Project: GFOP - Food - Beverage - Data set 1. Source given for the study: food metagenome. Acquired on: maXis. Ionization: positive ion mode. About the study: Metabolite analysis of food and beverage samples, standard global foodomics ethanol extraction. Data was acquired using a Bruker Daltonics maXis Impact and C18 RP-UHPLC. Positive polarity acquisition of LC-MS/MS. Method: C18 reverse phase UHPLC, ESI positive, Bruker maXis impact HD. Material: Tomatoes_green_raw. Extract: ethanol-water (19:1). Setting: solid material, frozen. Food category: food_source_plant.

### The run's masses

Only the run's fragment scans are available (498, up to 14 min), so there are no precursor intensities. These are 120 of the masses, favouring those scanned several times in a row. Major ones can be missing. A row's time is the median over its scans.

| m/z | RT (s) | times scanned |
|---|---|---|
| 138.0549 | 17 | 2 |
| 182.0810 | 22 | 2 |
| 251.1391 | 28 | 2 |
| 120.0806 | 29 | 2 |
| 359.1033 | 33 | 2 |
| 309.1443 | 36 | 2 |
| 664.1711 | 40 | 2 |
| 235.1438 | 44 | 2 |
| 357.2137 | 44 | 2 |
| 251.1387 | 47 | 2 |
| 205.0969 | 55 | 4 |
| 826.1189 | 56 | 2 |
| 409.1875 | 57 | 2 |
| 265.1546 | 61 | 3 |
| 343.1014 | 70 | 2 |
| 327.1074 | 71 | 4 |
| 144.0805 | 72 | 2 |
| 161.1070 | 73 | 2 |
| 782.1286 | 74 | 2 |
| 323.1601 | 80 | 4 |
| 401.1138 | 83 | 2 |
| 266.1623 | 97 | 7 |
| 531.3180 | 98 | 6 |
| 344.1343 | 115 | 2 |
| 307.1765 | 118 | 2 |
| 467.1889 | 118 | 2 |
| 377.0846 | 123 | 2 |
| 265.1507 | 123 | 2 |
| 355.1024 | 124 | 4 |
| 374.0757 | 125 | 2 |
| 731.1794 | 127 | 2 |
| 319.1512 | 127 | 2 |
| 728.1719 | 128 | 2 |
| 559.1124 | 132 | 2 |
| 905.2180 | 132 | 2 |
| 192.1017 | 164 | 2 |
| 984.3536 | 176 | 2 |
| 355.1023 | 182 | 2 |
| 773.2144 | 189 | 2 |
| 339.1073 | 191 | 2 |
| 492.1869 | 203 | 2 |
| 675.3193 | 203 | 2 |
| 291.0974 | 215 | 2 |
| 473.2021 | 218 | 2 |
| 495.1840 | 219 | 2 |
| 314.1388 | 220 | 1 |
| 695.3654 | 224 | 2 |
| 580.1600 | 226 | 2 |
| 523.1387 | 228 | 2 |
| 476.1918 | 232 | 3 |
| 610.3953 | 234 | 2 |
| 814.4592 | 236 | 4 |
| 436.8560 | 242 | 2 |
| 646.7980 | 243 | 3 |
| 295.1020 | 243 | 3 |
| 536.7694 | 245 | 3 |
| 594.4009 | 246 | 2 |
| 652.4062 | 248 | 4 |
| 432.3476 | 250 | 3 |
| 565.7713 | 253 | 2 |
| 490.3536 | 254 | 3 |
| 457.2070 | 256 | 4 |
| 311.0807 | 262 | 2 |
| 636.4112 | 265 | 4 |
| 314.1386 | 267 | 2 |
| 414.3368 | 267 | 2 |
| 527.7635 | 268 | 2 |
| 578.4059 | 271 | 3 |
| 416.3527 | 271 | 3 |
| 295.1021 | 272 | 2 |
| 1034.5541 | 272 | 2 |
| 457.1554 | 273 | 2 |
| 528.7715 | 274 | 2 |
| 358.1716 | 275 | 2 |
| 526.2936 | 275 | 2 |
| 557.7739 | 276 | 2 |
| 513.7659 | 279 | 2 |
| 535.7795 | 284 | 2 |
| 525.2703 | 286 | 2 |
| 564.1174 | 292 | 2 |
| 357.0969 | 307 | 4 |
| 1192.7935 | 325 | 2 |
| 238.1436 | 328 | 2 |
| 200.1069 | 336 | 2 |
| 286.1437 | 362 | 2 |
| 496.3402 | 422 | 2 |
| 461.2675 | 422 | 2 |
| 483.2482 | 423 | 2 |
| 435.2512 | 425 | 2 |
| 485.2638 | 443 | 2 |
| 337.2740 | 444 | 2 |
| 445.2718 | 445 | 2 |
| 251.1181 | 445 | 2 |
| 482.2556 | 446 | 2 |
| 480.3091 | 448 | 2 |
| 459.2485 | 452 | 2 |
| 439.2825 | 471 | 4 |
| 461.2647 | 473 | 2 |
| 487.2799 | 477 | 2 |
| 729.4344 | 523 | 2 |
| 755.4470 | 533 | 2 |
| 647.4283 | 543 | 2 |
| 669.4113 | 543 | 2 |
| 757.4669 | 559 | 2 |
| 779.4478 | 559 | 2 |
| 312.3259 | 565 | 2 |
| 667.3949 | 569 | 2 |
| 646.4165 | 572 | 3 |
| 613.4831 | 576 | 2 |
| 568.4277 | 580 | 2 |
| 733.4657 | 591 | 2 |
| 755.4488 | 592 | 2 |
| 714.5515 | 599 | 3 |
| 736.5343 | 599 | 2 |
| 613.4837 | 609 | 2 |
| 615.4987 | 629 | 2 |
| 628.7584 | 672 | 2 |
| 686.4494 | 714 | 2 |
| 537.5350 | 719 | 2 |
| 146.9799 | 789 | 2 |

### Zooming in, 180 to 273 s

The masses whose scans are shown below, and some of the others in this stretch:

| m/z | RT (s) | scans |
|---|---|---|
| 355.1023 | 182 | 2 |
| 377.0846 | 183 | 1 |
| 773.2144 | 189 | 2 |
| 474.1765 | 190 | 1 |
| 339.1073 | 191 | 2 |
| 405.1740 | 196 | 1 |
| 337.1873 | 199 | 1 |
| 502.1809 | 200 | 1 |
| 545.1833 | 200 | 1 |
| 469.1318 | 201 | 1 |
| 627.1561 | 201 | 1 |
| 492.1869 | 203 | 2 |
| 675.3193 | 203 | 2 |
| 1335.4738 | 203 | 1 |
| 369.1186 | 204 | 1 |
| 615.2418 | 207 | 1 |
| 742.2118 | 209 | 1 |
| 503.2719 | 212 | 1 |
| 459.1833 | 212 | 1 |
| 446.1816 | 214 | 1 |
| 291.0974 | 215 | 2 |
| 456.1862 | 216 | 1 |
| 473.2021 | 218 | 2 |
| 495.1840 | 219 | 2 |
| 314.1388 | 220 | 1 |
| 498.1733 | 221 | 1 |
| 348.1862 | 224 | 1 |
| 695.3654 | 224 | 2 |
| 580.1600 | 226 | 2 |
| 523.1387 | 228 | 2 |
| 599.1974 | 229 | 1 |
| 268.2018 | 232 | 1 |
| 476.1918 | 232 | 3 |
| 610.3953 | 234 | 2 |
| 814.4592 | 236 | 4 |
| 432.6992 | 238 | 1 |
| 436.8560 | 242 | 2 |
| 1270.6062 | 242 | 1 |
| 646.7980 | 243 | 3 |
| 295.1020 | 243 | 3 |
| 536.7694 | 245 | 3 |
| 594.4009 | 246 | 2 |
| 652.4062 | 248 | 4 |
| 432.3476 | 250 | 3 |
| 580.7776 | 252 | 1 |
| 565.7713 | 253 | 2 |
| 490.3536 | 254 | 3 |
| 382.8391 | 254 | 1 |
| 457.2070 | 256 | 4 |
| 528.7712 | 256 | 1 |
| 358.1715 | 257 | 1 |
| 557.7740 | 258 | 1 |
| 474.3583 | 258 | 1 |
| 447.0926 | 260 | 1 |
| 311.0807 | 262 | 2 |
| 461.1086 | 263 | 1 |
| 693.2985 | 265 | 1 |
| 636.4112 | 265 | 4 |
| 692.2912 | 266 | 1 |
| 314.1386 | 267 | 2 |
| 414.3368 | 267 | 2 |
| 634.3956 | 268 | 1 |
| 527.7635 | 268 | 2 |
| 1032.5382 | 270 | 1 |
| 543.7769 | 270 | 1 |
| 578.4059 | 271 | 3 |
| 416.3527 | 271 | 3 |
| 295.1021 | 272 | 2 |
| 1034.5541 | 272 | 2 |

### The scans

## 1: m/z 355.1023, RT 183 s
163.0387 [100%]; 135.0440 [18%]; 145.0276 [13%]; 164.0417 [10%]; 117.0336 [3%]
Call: Putatively Chlorogenic Acid (C16H18O9, [M+H]+): O=C(C=Cc1ccc(O)c(O)c1)OC1CC(O)(C(=O)O)CC(O)C1O The spectrum does not separate it from Cryptochlorogenic acid (O=C(C=Cc1ccc(O)c(O)c1)OC1C(O)CC(O)(C(=O)O)CC1O). (Organic oxygen compounds / Organooxygen compounds).
Assigned peaks: 117.0336: C8H5O+; 135.0440: C8H7O2+; 145.0276: C9H5O2+; 163.0387: C9H7O3+

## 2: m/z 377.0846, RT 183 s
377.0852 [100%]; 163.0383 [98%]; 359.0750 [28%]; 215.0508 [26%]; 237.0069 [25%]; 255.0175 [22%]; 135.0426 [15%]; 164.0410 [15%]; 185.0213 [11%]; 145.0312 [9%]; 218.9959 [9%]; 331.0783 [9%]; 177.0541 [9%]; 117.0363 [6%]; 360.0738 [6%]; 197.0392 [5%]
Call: Elutes with scan 1, and together they fit one molecule, C16H18O9, as [M+H]+ there and [M+Na]+ here. [M+Na]+ of C16H18O9: Chlorogenic Acid, O=C(C=Cc1ccc(O)c(O)c1)OC1CC(O)(C(=O)O)CC(O)C1O, or an isomer much like it. (p = 0.93).
Candidates for C16H18O9 [M+Na]+, with the chance of each: Chlorogenic Acid, O=C(C=Cc1ccc(O)c(O)c1)OC1CC(O)(C(=O)O)CC(O)C1O: 0.42; Cryptochlorogenic acid, O=C(C=Cc1ccc(O)c(O)c1)OC1C(O)CC(O)(C(=O)O)CC1O: 0.15; 1-Caffeoylquinic acid, O=C(C=Cc1ccc(O)c(O)c1)OC1(C(=O)O)CC(O)C(O)C(O)C1: 0.08; O=COC1(O)CC(O)C(OC(=O)C=Cc2ccc(O)c(O)c2)C(O)C1: 0.04; O=C(C=Cc1ccc(O)c(O)c1)OC1CC(O)C(O)CC1(O)C(=O)O: 0.04; none of these: 0.27
Assigned peaks: 163.0383: C9H7O3+; 177.0541: C10H9O3+; 185.0213: C9H6NaO3+; 331.0783: C15H16NaO7+; 359.0750: C16H16NaO8+; 377.0852: precursor

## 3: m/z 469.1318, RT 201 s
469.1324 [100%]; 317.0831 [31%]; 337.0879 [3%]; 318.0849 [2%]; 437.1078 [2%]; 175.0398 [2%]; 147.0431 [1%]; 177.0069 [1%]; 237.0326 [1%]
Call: [M+Na]+ of C19H26O12; probably Gaultherin, COC(=O)c1ccccc1OC1OC(COC2OCC(O)C(O)C2O)C(O)C(O)C1O or a near isomer. (p = 0.87). Likely class: Organooxygen compounds.
Candidates for C19H26O12 [M+Na]+, with the chance of each: Gaultherin, COC(=O)c1ccccc1OC1OC(COC2OCC(O)C(O)C2O)C(O)C(O)C1O: 0.39; none of these: 0.61
Assigned peaks: 147.0431: C9H7O2+; 317.0831: C11H18NaO9+; 337.0879: C14H18NaO8+; 469.1324: precursor

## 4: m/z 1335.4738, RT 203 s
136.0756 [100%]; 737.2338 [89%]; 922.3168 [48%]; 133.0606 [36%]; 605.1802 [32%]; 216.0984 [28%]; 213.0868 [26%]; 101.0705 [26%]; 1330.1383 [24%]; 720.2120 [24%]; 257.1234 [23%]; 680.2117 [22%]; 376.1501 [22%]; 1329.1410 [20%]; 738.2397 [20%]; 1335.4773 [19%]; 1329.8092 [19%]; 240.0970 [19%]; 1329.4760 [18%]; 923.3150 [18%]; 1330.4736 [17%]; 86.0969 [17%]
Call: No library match. No confident formula. Fragments with one fitting formula: 136.0756 C8H10NO+, 101.0705 C4H9N2O+, 86.0969 C5H12N+. Commonly read as 136.0756 (tyrosine immonium), 86.0969 (leucine or isoleucine immonium), though other structures fit.

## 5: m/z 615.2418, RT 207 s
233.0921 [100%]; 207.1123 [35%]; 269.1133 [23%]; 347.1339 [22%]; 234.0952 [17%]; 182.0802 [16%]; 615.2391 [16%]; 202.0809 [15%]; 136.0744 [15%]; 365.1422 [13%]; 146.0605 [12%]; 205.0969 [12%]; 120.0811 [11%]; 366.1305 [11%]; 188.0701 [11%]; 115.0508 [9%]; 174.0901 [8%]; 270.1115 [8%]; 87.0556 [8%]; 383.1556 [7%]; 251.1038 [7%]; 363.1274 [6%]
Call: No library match. No confident formula. Fragments with one fitting formula: 120.0811 C8H10N+, 87.0556 C3H7N2O+.

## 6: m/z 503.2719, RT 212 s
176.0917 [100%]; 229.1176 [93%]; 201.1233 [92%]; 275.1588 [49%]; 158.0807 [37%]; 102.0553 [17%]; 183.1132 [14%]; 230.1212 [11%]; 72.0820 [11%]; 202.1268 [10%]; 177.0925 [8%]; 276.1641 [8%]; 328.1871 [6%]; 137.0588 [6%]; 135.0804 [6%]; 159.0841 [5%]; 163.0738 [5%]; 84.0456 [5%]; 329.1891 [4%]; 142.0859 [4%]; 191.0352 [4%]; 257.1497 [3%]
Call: Likely formula C22H38N4O9 ([M+H]+, ion C22H39N4O9+). A better scan would help confirm this. (p = 0.81).
Candidates for C22H38N4O9 [M+H]+, with the chance of each: CC(C)CC(N)C(=O)NC(CCC(=O)O)C(=O)NC(CCC(=O)O)C(=O)NC(CC(C)C)C(=O)O: 0.27; none of these: 0.73
Assigned peaks: 102.0553: C4H8NO2+; 135.0804: C9H11O+; 137.0588: C8H9O2+; 158.0807: C7H12NO3+; 176.0917: C7H14NO4+; 183.1132: C9H15N2O2+; 201.1233: C9H17N2O3+; 229.1176: C10H17N2O4+; 275.1588: C12H23N2O5+; 328.1871: C15H26N3O5+

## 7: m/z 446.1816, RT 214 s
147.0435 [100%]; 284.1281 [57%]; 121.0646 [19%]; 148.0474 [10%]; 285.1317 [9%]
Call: [M+H]+ of C23H27NO8; a weak lead is O=C(C=Cc1ccc(OC2OC(CO)C(O)C(O)C2O)cc1)NCCc1ccc(O)cc1 or something close to it. (p = 0.52). Likely class: Organooxygen compounds.
Assigned peaks: 121.0646: C8H9O+; 147.0435: C9H7O2+; 284.1281: C17H18NO3+

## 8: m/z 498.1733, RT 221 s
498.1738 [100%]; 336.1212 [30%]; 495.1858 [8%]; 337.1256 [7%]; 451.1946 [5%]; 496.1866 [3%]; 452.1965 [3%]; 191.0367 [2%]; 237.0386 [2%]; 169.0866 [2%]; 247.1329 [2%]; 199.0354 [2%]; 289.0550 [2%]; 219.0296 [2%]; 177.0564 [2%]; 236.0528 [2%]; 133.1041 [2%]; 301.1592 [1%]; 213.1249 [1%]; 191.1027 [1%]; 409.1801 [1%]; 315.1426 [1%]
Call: [M+Na]+ of C24H29NO9; a weak lead is N-feruloyl tyramine-4-O-glucoside, COc1cc(C=CC(=O)NCCc2ccc(OC3OC(CO)C(O)C(O)C3O)cc2)ccc1O or something close to it. (p = 0.52). Likely class: Organooxygen compounds.
Candidates for C24H29NO9 [M+Na]+, with the chance of each: N-feruloyl tyramine-4-O-glucoside, COc1cc(C=CC(=O)NCCc2ccc(OC3OC(CO)C(O)C(O)C3O)cc2)ccc1O: 0.27; COc1cc(C=CC(=O)NCCc2ccc(O)cc2)ccc1OC1OC(CO)C(O)C(O)C1O: 0.05; COc1cc(CCNC(=O)C=Cc2ccc(OC3OC(CO)C(O)C(O)C3O)cc2)ccc1O: 0.04; none of these: 0.64
Assigned peaks: 169.0866: C9H13O3+; 199.0354: C10H8NaO3+; 213.1249: C13H18NaO+; 219.0296: C11H7O5+; 236.0528: C9H11NNaO5+; 237.0386: C11H9O6+; 247.1329: C15H19O3+; 289.0550: C11H13O9+; 301.1592: C22H21O+; 336.1212: C18H19NNaO4+; 498.1738: precursor

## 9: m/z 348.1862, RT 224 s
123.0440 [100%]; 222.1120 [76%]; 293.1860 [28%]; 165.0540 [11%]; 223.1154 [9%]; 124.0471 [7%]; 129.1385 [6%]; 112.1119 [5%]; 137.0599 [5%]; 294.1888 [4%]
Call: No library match. No confident formula. Fragments with one fitting formula: 129.1385 C7H17N2+, 123.0440 C7H7O2+, 112.1119 C7H14N+.

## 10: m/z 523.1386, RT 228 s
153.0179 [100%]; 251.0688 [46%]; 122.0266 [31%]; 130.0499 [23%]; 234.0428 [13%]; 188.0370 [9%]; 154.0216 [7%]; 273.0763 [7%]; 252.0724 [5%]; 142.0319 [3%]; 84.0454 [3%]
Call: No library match. Ranked ion formulas (unconfirmed): C23H27N2O10S+, score 0.30. Fragments with one fitting formula: 130.0499 C5H8NO3+.

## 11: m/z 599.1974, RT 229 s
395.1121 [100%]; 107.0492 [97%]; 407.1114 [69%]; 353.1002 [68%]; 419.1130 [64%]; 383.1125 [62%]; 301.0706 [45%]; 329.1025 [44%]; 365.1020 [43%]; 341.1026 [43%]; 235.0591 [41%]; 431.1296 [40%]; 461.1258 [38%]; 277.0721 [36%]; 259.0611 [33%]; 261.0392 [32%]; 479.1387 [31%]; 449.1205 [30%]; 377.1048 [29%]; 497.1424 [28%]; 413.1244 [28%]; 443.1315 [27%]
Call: Ion formula C27H35O15+; adduct and structure open. (p = 0.99). Likely class: Linear 1,3-diarylpropanoids.
Assigned peaks: 107.0492: C7H7O+; 235.0591: C12H11O5+; 259.0611: C14H11O5+; 261.0392: C13H9O6+; 301.0706: C16H13O6+; 329.1025: C18H17O6+; 341.1026: C19H17O6+; 419.1130: C24H19O7+; 449.1205: C25H21O8+; 461.1258: C19H25O13+; 479.1387: C19H27O14+; 497.1424: C26H25O10+

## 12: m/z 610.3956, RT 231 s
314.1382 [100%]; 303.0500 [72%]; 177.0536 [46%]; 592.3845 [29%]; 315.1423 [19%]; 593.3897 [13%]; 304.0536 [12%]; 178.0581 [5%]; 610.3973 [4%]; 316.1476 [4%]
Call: Likely formula C33H55NO9 ([M+H]+, ion C33H56NO9+). (p = 0.86). Likely class: Steroids and steroid derivatives. A better scan would help confirm this.
Assigned peaks: 177.0536: C10H9O3+; 303.0500: C15H11O7+; 314.1382: C18H20NO4+; 592.3845: C33H54NO8+; 610.3973: precursor

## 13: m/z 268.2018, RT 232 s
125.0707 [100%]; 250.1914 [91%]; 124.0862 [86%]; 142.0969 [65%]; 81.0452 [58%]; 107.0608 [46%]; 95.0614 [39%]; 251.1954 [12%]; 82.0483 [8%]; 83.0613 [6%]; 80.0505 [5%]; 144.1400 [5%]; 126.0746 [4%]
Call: Tentatively CCCCCCCC(=O)NC(CO)Cc1cnc[nH]1 (C14H25N3O2, [M+H]+). (p = 0.64). Likely class: Fatty Acyls.
Candidates for C14H25N3O2 [M+H]+, with the chance of each: CCCCCCCC(=O)NC(CO)Cc1cnc[nH]1: 0.64; none of these: 0.36
Assigned peaks: 81.0452: C4H5N2+; 107.0608: C6H7N2+; 124.0862: C6H10N3+; 125.0707: C6H9N2O+; 142.0969: C6H12N3O+; 250.1914: C14H24N3O+

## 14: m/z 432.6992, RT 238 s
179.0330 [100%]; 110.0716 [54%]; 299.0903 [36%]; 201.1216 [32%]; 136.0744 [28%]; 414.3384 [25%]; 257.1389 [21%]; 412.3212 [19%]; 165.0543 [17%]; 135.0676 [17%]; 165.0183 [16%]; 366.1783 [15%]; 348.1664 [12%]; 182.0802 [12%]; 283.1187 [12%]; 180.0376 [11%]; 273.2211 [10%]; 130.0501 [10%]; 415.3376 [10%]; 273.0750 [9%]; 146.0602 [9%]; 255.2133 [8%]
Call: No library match. No confident formula. Fragments with one fitting formula: 130.0501 C5H8NO3+.

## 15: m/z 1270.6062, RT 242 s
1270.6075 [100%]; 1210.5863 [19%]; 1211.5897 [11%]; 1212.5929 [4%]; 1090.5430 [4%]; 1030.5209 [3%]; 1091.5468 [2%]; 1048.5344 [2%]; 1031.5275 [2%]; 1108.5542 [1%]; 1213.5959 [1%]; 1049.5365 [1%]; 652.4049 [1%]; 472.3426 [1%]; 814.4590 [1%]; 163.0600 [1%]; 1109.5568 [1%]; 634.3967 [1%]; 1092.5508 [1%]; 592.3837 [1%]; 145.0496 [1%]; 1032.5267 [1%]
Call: Likely formula C58H95NO29 ([M+H]+, ion C58H96NO29+). (p = 0.89). Likely class: Steroids and steroid derivatives.
Candidates for C58H95NO29 [M+H]+, with the chance of each: Esculeoside A, CC(=O)OC1CC(COC2OC(CO)C(O)C(O)C2O)CNC12OC1CC3C4CCC5CC(OC6OC(CO)C(OC7OC(CO)C(O)C(OC8OCC(O)C(O)C8O)C7OC7OC(CO)C(O)C(O)C7O)C(O)C6O)CCC5(C)C4CCC3(C)C1C2C: 0.47; CC(=O)OC1C(OC2OC(CO)C(O)C(O)C2O)C(C)CNC12OC1CC3C4CCC5CC(OC6OC(CO)C(OC7OC(CO)C(O)C(OC8OCC(O)C(O)C8O)C7OC7OC(CO)C(O)C(O)C7O)C(O)C6O)CCC5(C)C4CCC3(C)C1C2C: 0.09; CC(=O)OC1CC(COC2OC(CO)C(O)C(O)C2O)CNC12OC1CC3C4CCC5CC(OC6OC(CO)C(OC7OC(CO)C(OC8OCC(O)C(O)C8O)C(O)C7OC7OC(CO)C(O)C(O)C7O)C(O)C6O)CCC5(C)C4CCC3(C)C1C2C: 0.09; CC(=O)OC1CC(COC2OC(CO)C(O)C(O)C2O)CNC12OC1CC3C4CCC5CC(OC6OC(CO)C(OC7OC(CO)C(O)C(O)C7OC7OC(CO)C(O)C(OC8OCC(O)C(O)C8O)C7O)C(O)C6O)CCC5(C)C4CCC3(C)C1C2C: 0.06; none of these: 0.29
Assigned peaks: 163.0600: C6H11O5+; 472.3426: C29H46NO4+; 1031.5275: C47H83O24+; 1049.5365: C47H85O25+; 1090.5430: C52H84NO23+; 1091.5468: C49H87O26+; 1108.5542: C52H86NO24+; 1210.5863: C56H92NO27+; 1211.5897: C56H93NO27+•; 1270.6075: precursor

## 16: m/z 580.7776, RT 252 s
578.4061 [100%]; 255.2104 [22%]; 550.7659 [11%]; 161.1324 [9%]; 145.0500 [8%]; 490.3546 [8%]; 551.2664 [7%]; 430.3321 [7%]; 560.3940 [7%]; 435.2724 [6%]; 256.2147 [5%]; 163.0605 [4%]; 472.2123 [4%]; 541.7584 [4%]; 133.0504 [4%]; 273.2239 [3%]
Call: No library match. No confident formula. Losses from the precursor: CH2O to 550.7659. Fragments with one fitting formula: 161.1324 C12H17+.

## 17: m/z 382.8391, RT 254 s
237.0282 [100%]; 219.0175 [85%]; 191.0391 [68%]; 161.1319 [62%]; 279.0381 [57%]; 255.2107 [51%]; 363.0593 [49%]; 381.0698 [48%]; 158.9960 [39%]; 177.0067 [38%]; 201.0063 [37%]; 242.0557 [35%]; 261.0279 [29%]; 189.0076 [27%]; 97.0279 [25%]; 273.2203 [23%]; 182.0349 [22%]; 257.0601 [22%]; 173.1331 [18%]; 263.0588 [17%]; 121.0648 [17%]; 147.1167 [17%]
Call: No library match. No confident formula. Fragments with one fitting formula: 173.1331 C13H17+, 161.1319 C12H17+, 147.1167 C11H15+, 121.0648 C8H9O+.

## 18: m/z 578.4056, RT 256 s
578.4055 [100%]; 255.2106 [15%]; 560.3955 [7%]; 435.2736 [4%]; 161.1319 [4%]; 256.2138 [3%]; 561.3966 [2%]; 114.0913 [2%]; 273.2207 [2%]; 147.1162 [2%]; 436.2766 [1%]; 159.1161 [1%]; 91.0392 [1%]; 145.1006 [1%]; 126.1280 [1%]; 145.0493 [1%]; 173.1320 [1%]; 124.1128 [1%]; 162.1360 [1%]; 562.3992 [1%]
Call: [M+H]+ of C33H55NO7; probably CC1CCC2(NC1)OC1CC3C4CCC5CC(OC6OC(CO)C(O)C(O)C6O)CCC5(C)C4CCC3(C)C1C2C or a near isomer. (p = 0.71). Likely class: Steroids and steroid derivatives.
Assigned peaks: 91.0392: C3H7O3+; 114.0913: C6H12NO+; 126.1280: C8H16N+; 145.0493: C6H9O4+; 145.1006: C11H13+; 147.1162: C11H15+; 159.1161: C12H15+; 161.1319: C12H17+; 173.1320: C13H17+; 255.2106: C19H27+; 273.2207: C19H29O+; 435.2736: C25H39O6+; 560.3955: C33H54NO6+; 578.4055: precursor

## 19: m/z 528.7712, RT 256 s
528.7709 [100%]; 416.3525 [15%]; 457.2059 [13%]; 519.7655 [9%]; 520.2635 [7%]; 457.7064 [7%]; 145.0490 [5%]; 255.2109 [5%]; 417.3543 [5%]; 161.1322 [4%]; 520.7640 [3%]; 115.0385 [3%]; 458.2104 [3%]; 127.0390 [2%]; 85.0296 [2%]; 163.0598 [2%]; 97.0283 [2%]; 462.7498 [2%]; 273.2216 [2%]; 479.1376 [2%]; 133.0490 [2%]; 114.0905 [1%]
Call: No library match. No confident formula. Fragments with one fitting formula: 161.1322 C12H17+, 127.0390 C6H7O3+, 115.0385 C5H7O3+, 97.0283 C5H5O2+.

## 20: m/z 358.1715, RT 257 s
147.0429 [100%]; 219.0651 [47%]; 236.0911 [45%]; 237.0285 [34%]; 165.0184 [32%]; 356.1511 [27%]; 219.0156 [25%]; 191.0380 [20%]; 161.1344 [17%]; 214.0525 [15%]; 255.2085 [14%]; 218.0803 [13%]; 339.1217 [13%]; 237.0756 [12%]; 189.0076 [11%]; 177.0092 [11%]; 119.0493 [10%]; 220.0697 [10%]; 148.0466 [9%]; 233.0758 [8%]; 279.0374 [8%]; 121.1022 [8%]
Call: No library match. No confident formula.

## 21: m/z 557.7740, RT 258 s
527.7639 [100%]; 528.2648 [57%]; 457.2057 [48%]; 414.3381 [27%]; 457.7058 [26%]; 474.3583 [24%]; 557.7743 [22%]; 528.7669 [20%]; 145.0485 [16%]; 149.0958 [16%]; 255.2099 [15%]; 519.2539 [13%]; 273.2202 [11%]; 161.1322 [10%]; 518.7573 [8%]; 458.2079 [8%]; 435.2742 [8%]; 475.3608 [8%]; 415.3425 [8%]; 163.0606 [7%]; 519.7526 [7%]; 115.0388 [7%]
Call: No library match. No confident formula. Losses from the precursor: CH2O to 527.7639. Fragments with one fitting formula: 161.1322 C12H17+, 115.0388 C5H7O3+.

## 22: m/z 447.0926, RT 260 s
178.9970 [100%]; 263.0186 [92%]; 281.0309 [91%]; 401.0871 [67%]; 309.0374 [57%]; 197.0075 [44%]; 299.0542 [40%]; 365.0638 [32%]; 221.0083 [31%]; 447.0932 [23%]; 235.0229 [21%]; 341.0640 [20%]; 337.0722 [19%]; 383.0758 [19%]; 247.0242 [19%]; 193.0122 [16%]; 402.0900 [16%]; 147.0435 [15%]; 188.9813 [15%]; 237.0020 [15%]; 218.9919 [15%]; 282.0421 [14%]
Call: Likely formula C21H18O11 ([M+H]+, ion C21H19O11+). (p = 0.80).
Assigned peaks: 147.0435: C9H7O2+; 193.0122: C9H5O5+; 197.0075: C8H5O6+; 235.0229: C11H7O6+; 247.0242: C12H7O6+; 263.0186: C12H7O7+; 299.0542: C16H11O6+; 309.0374: C17H9O6+; 341.0640: C18H13O7+; 365.0638: C20H13O7+; 383.0758: C20H15O8+; 401.0871: C20H17O9+; 447.0932: precursor

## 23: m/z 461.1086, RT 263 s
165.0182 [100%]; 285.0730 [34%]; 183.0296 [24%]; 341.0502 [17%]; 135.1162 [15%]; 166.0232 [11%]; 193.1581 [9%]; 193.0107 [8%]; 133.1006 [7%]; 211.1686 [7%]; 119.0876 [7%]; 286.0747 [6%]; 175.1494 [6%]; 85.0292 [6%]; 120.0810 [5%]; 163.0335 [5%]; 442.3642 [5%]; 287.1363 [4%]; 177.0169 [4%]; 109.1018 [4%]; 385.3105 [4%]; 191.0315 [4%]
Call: Best ion formula, uncertain: C22H21O11+. A better scan would help confirm this. (p = 0.78).
Assigned peaks: 85.0292: C4H5O2+; 133.1006: C10H13+; 135.1162: C10H15+; 165.0182: C8H5O4+; 341.0502: C14H13O10+

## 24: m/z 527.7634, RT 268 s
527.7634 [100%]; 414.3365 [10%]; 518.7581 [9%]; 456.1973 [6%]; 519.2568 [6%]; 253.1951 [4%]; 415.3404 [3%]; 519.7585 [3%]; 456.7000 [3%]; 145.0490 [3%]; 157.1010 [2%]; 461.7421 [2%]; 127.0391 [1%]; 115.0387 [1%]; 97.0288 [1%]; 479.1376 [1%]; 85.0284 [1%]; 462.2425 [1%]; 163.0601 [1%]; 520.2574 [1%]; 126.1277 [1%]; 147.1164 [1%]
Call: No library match. No confident formula. Fragments with one fitting formula: 157.1010 C12H13+, 147.1164 C11H15+, 127.0391 C6H7O3+, 126.1277 C8H16N+, 115.0387 C5H7O3+, 97.0288 C5H5O2+, 85.0284 C4H5O2+.

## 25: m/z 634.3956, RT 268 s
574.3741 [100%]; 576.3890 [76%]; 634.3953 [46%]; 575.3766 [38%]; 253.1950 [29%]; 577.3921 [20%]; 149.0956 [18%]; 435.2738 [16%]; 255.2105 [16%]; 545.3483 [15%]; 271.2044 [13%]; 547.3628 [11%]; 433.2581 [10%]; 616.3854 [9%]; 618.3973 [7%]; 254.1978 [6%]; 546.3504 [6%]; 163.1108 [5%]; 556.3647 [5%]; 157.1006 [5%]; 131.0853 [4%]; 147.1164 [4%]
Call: Likely formula C35H55NO9 ([M+H]+, ion C35H56NO9+). (p = 0.80).
Candidates for C35H55NO9 [M+H]+, with the chance of each: CC(=O)OC1CC(C)CNC12OC1CC3C4CC=C5CC(OC6OC(CO)C(O)C(O)C6O)CCC5(C)C4CCC3(C)C1C2C (in silico): 0.15; none of these: 0.85
Assigned peaks: 149.0956: C10H13O+; 157.1006: C12H13+; 163.1108: C11H15O+; 253.1950: C19H25+; 255.2105: C19H27+; 271.2044: C19H27O+; 433.2581: C25H37O6+; 435.2738: C25H39O6+; 545.3483: C32H49O7+; 547.3628: C32H51O7+; 556.3647: C33H50NO6+; 574.3741: C33H52NO7+; 576.3890: C33H54NO7+; 616.3854: C35H54NO8+; 634.3953: precursor

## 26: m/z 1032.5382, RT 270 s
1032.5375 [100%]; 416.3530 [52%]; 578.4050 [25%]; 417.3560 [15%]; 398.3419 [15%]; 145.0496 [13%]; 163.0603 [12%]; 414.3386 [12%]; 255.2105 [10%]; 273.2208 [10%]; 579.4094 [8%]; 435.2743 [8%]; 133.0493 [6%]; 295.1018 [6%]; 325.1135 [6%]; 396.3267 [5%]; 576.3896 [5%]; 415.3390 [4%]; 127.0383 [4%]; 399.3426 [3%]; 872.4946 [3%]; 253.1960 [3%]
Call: Best ion formula, uncertain: C50H82NO21+. (p = 0.69). Likely class: Steroids and steroid derivatives.
Assigned peaks: 127.0383: C6H7O3+; 133.0493: C5H9O4+; 145.0496: C6H9O4+; 163.0603: C6H11O5+; 253.1960: C19H25+; 255.2105: C19H27+; 273.2208: C19H29O+; 295.1018: C11H19O9+; 325.1135: C12H21O10+; 396.3267: C27H42NO+; 398.3419: C27H44NO+; 416.3530: C27H46NO2+; 435.2743: C25H39O6+; 576.3896: C33H54NO7+; 578.4050: C33H56NO7+; 1032.5375: precursor

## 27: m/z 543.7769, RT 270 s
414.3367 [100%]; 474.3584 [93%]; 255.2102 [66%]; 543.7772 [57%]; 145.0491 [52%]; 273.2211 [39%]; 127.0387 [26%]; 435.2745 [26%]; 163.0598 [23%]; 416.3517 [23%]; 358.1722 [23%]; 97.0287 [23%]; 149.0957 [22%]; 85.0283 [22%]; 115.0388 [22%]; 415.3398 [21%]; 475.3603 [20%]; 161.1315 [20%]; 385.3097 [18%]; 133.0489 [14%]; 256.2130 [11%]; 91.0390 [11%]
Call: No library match. No confident formula. Fragments with one fitting formula: 161.1315 C12H17+, 115.0388 C5H7O3+, 97.0287 C5H5O2+, 91.0390 C3H7O3+, 85.0283 C4H5O2+.

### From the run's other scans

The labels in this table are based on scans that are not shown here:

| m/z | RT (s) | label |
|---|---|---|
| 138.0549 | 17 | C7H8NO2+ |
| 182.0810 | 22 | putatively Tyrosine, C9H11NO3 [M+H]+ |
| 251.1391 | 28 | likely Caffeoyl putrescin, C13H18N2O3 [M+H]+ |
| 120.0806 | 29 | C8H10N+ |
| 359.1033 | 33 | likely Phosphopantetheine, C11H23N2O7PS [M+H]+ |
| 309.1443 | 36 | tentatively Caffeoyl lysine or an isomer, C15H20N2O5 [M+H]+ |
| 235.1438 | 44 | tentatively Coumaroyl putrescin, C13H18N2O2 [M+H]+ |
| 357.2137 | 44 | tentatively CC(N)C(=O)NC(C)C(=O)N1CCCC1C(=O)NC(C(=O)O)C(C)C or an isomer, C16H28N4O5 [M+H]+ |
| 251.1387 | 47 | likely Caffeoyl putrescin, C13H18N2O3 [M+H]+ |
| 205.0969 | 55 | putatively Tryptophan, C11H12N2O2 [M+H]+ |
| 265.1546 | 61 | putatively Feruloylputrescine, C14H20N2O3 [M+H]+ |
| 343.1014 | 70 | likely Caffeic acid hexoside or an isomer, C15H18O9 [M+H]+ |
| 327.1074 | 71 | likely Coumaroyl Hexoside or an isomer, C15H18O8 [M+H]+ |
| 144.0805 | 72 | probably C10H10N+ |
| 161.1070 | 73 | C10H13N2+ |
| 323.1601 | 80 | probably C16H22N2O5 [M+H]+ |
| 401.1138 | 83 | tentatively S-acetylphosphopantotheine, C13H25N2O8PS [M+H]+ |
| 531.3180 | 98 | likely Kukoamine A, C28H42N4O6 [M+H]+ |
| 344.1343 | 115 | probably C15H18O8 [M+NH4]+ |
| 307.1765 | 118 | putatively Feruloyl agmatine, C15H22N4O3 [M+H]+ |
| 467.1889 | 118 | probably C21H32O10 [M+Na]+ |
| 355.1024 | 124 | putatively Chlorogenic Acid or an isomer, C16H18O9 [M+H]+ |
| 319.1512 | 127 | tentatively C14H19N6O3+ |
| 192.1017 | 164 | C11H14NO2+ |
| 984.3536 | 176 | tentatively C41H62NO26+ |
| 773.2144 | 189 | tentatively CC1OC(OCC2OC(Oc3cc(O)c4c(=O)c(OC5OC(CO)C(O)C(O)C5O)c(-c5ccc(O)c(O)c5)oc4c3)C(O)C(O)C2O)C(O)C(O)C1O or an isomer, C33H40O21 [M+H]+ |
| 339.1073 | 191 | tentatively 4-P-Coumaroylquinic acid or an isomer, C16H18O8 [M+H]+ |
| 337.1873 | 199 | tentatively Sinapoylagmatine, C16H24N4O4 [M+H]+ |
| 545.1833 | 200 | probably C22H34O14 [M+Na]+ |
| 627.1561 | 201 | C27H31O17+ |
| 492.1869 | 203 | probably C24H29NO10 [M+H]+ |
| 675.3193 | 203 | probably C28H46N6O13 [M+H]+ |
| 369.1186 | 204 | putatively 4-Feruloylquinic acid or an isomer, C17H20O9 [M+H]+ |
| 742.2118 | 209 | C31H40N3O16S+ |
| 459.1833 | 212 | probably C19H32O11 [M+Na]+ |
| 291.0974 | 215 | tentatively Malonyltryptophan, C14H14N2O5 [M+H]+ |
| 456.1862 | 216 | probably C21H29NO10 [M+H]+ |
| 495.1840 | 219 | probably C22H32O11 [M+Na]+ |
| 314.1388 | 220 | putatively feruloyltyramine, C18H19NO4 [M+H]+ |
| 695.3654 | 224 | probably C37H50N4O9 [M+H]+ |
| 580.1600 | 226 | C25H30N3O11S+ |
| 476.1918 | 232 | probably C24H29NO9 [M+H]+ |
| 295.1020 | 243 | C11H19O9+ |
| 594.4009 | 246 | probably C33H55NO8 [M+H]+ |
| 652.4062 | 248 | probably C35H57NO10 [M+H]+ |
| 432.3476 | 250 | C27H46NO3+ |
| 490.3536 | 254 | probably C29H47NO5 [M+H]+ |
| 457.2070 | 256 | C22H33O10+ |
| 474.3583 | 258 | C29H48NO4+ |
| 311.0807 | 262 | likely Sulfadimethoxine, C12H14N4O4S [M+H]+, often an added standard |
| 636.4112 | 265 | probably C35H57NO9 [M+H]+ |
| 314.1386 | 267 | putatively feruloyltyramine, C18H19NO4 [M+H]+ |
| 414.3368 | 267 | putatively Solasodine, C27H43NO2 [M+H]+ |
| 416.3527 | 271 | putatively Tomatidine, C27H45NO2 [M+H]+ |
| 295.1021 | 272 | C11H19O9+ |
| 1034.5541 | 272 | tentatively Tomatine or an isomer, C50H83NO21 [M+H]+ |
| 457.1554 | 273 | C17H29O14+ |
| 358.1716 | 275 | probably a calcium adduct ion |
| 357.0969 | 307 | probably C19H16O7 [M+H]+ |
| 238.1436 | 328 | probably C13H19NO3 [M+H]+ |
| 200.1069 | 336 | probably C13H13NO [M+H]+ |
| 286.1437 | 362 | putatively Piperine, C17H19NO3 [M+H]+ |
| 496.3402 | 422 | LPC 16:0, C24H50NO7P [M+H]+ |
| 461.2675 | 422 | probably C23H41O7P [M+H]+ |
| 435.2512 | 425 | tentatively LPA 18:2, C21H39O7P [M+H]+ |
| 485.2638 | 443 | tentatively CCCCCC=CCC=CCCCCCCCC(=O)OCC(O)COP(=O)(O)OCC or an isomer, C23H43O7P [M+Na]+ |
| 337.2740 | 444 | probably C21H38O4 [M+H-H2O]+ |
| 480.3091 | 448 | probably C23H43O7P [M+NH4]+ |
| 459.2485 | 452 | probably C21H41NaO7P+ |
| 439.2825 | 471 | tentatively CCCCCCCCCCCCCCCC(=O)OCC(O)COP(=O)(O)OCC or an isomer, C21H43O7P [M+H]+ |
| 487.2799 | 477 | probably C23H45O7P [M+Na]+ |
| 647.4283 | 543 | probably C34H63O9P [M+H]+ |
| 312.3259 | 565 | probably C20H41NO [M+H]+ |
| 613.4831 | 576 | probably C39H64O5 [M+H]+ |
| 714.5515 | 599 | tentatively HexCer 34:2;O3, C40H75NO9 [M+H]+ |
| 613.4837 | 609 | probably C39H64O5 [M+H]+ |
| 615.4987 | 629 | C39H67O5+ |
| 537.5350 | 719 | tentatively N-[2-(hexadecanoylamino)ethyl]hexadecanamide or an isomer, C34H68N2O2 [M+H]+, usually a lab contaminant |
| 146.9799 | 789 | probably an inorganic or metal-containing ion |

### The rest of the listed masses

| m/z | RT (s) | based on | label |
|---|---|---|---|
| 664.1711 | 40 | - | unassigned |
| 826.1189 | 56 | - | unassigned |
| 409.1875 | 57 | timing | probably [2M+H]+ of the molecule that gives 205.0969 (putatively Tryptophan) |
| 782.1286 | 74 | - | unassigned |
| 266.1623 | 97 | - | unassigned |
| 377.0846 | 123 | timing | probably [M+Na]+ of the molecule that gives 355.1024 (putatively Chlorogenic Acid or an isomer) |
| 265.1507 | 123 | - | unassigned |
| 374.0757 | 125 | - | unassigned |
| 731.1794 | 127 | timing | probably [2M+Na]+ of the molecule that gives 355.1024 (putatively Chlorogenic Acid or an isomer) |
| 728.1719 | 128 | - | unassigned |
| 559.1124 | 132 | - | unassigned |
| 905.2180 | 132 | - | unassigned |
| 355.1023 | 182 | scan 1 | putatively Chlorogenic Acid or an isomer, C16H18O9 [M+H]+ |
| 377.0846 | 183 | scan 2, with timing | probably [M+Na]+ of the molecule that gives 355.1023 (putatively Chlorogenic Acid or an isomer) |
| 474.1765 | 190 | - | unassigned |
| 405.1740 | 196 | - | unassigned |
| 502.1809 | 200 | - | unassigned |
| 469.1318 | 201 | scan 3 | likely Gaultherin or an isomer, C19H26O12 [M+Na]+ |
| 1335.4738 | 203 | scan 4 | unassigned |
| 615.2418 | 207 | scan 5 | unassigned |
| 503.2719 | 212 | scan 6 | probably C22H38N4O9 [M+H]+ |
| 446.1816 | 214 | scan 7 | tentatively O=C(C=Cc1ccc(OC2OC(CO)C(O)C(O)C2O)cc1)NCCc1ccc(O)cc1 or an isomer, C23H27NO8 [M+H]+ |
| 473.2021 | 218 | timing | probably [M+H]+ of the molecule that gives 495.1840 (C22H32O11) |
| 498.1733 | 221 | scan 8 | tentatively N-feruloyl tyramine-4-O-glucoside or an isomer, C24H29NO9 [M+Na]+ |
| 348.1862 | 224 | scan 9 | unassigned |
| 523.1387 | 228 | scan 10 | unassigned |
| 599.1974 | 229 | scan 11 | C27H35O15+ |
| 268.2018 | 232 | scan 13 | tentatively CCCCCCCC(=O)NC(CO)Cc1cnc[nH]1, C14H25N3O2 [M+H]+ |
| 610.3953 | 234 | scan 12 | probably C33H55NO9 [M+H]+ |
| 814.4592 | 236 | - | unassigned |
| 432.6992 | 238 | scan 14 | unassigned |
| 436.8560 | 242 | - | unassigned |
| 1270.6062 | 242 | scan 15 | probably C58H95NO29 [M+H]+ |
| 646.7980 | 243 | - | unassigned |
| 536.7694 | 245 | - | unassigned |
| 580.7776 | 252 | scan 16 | unassigned |
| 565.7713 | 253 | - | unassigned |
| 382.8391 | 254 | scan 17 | unassigned |
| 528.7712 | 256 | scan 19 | unassigned |
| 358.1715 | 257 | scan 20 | unassigned |
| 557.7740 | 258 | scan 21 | unassigned |
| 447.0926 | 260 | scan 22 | probably C21H18O11 [M+H]+ |
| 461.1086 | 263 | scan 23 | tentatively C22H21O11+ |
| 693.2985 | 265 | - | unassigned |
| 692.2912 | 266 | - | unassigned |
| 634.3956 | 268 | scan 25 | probably C35H55NO9 [M+H]+ |
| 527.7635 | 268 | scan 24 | unassigned |
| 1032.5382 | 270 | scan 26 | tentatively C50H82NO21+ |
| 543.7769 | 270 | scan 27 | unassigned |
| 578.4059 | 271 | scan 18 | likely CC1CCC2(NC1)OC1CC3C4CCC5CC(OC6OC(CO)C(O)C(O)C6O)CCC5(C)C4CCC3(C)C1C2C or an isomer, C33H55NO7 [M+H]+ |
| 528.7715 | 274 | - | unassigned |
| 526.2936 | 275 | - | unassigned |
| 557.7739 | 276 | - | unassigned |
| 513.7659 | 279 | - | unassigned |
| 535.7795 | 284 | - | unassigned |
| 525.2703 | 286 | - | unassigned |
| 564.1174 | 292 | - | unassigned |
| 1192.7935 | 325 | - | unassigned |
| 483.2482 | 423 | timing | probably [M+Na]+ of the molecule that gives 461.2675 (C23H41O7P) |
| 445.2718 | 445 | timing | probably [M+H-H2O]+ of the molecule that gives 480.3091 (C23H43O7P) |
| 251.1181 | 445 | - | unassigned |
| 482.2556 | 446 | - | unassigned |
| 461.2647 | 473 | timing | probably [M+Na]+ of the molecule that gives 439.2825 (tentatively CCCCCCCCCCCCCCCC(=O)OCC(O)COP(=O)(O)OCC or an isomer) |
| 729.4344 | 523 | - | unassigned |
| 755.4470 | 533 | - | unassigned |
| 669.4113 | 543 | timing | probably [M+Na]+ of the molecule that gives 647.4283 (C34H63O9P) |
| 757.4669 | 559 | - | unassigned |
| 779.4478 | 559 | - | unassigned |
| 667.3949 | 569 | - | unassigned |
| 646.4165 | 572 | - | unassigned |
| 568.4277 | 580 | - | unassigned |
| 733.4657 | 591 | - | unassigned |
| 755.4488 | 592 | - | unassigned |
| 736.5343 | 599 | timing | probably [M+Na]+ of the molecule that gives 714.5515 (tentatively HexCer 34:2;O3) |
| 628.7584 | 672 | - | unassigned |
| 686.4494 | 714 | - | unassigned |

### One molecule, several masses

- At 55 s, 2 masses probably come from one molecule, putatively Tryptophan (C11H12N2O2): 205.0969 [M+H]+ and 409.1875 [2M+H]+.
- At 124 s, 3 masses probably come from one molecule, putatively Chlorogenic Acid or an isomer (C16H18O9): 355.1024 [M+H]+, 377.0846 [M+Na]+ and 731.1794 [2M+Na]+.
- At 182 s, 2 masses probably come from one molecule, putatively Chlorogenic Acid or an isomer (C16H18O9): 355.1023 [M+H]+ and 377.0846 [M+Na]+.
- At 219 s, 2 masses probably come from one molecule, C22H32O11: 495.1840 [M+Na]+ and 473.2021 [M+H]+.
- At 422 s, 2 masses probably come from one molecule, C23H41O7P: 461.2675 [M+H]+ and 483.2482 [M+Na]+.
- At 448 s, 2 masses probably come from one molecule, C23H43O7P: 480.3091 [M+NH4]+ and 445.2718 [M+H-H2O]+.
- At 471 s, 2 masses probably come from one molecule, tentatively CCCCCCCCCCCCCCCC(=O)OCC(O)COP(=O)(O)OCC or an isomer (C21H43O7P): 439.2825 [M+H]+ and 461.2647 [M+Na]+.
- At 543 s, 2 masses probably come from one molecule, C34H63O9P: 647.4283 [M+H]+ and 669.4113 [M+Na]+.
- At 599 s, 2 masses probably come from one molecule, tentatively HexCer 34:2;O3 (C40H75NO9): 714.5515 [M+H]+ and 736.5343 [M+Na]+.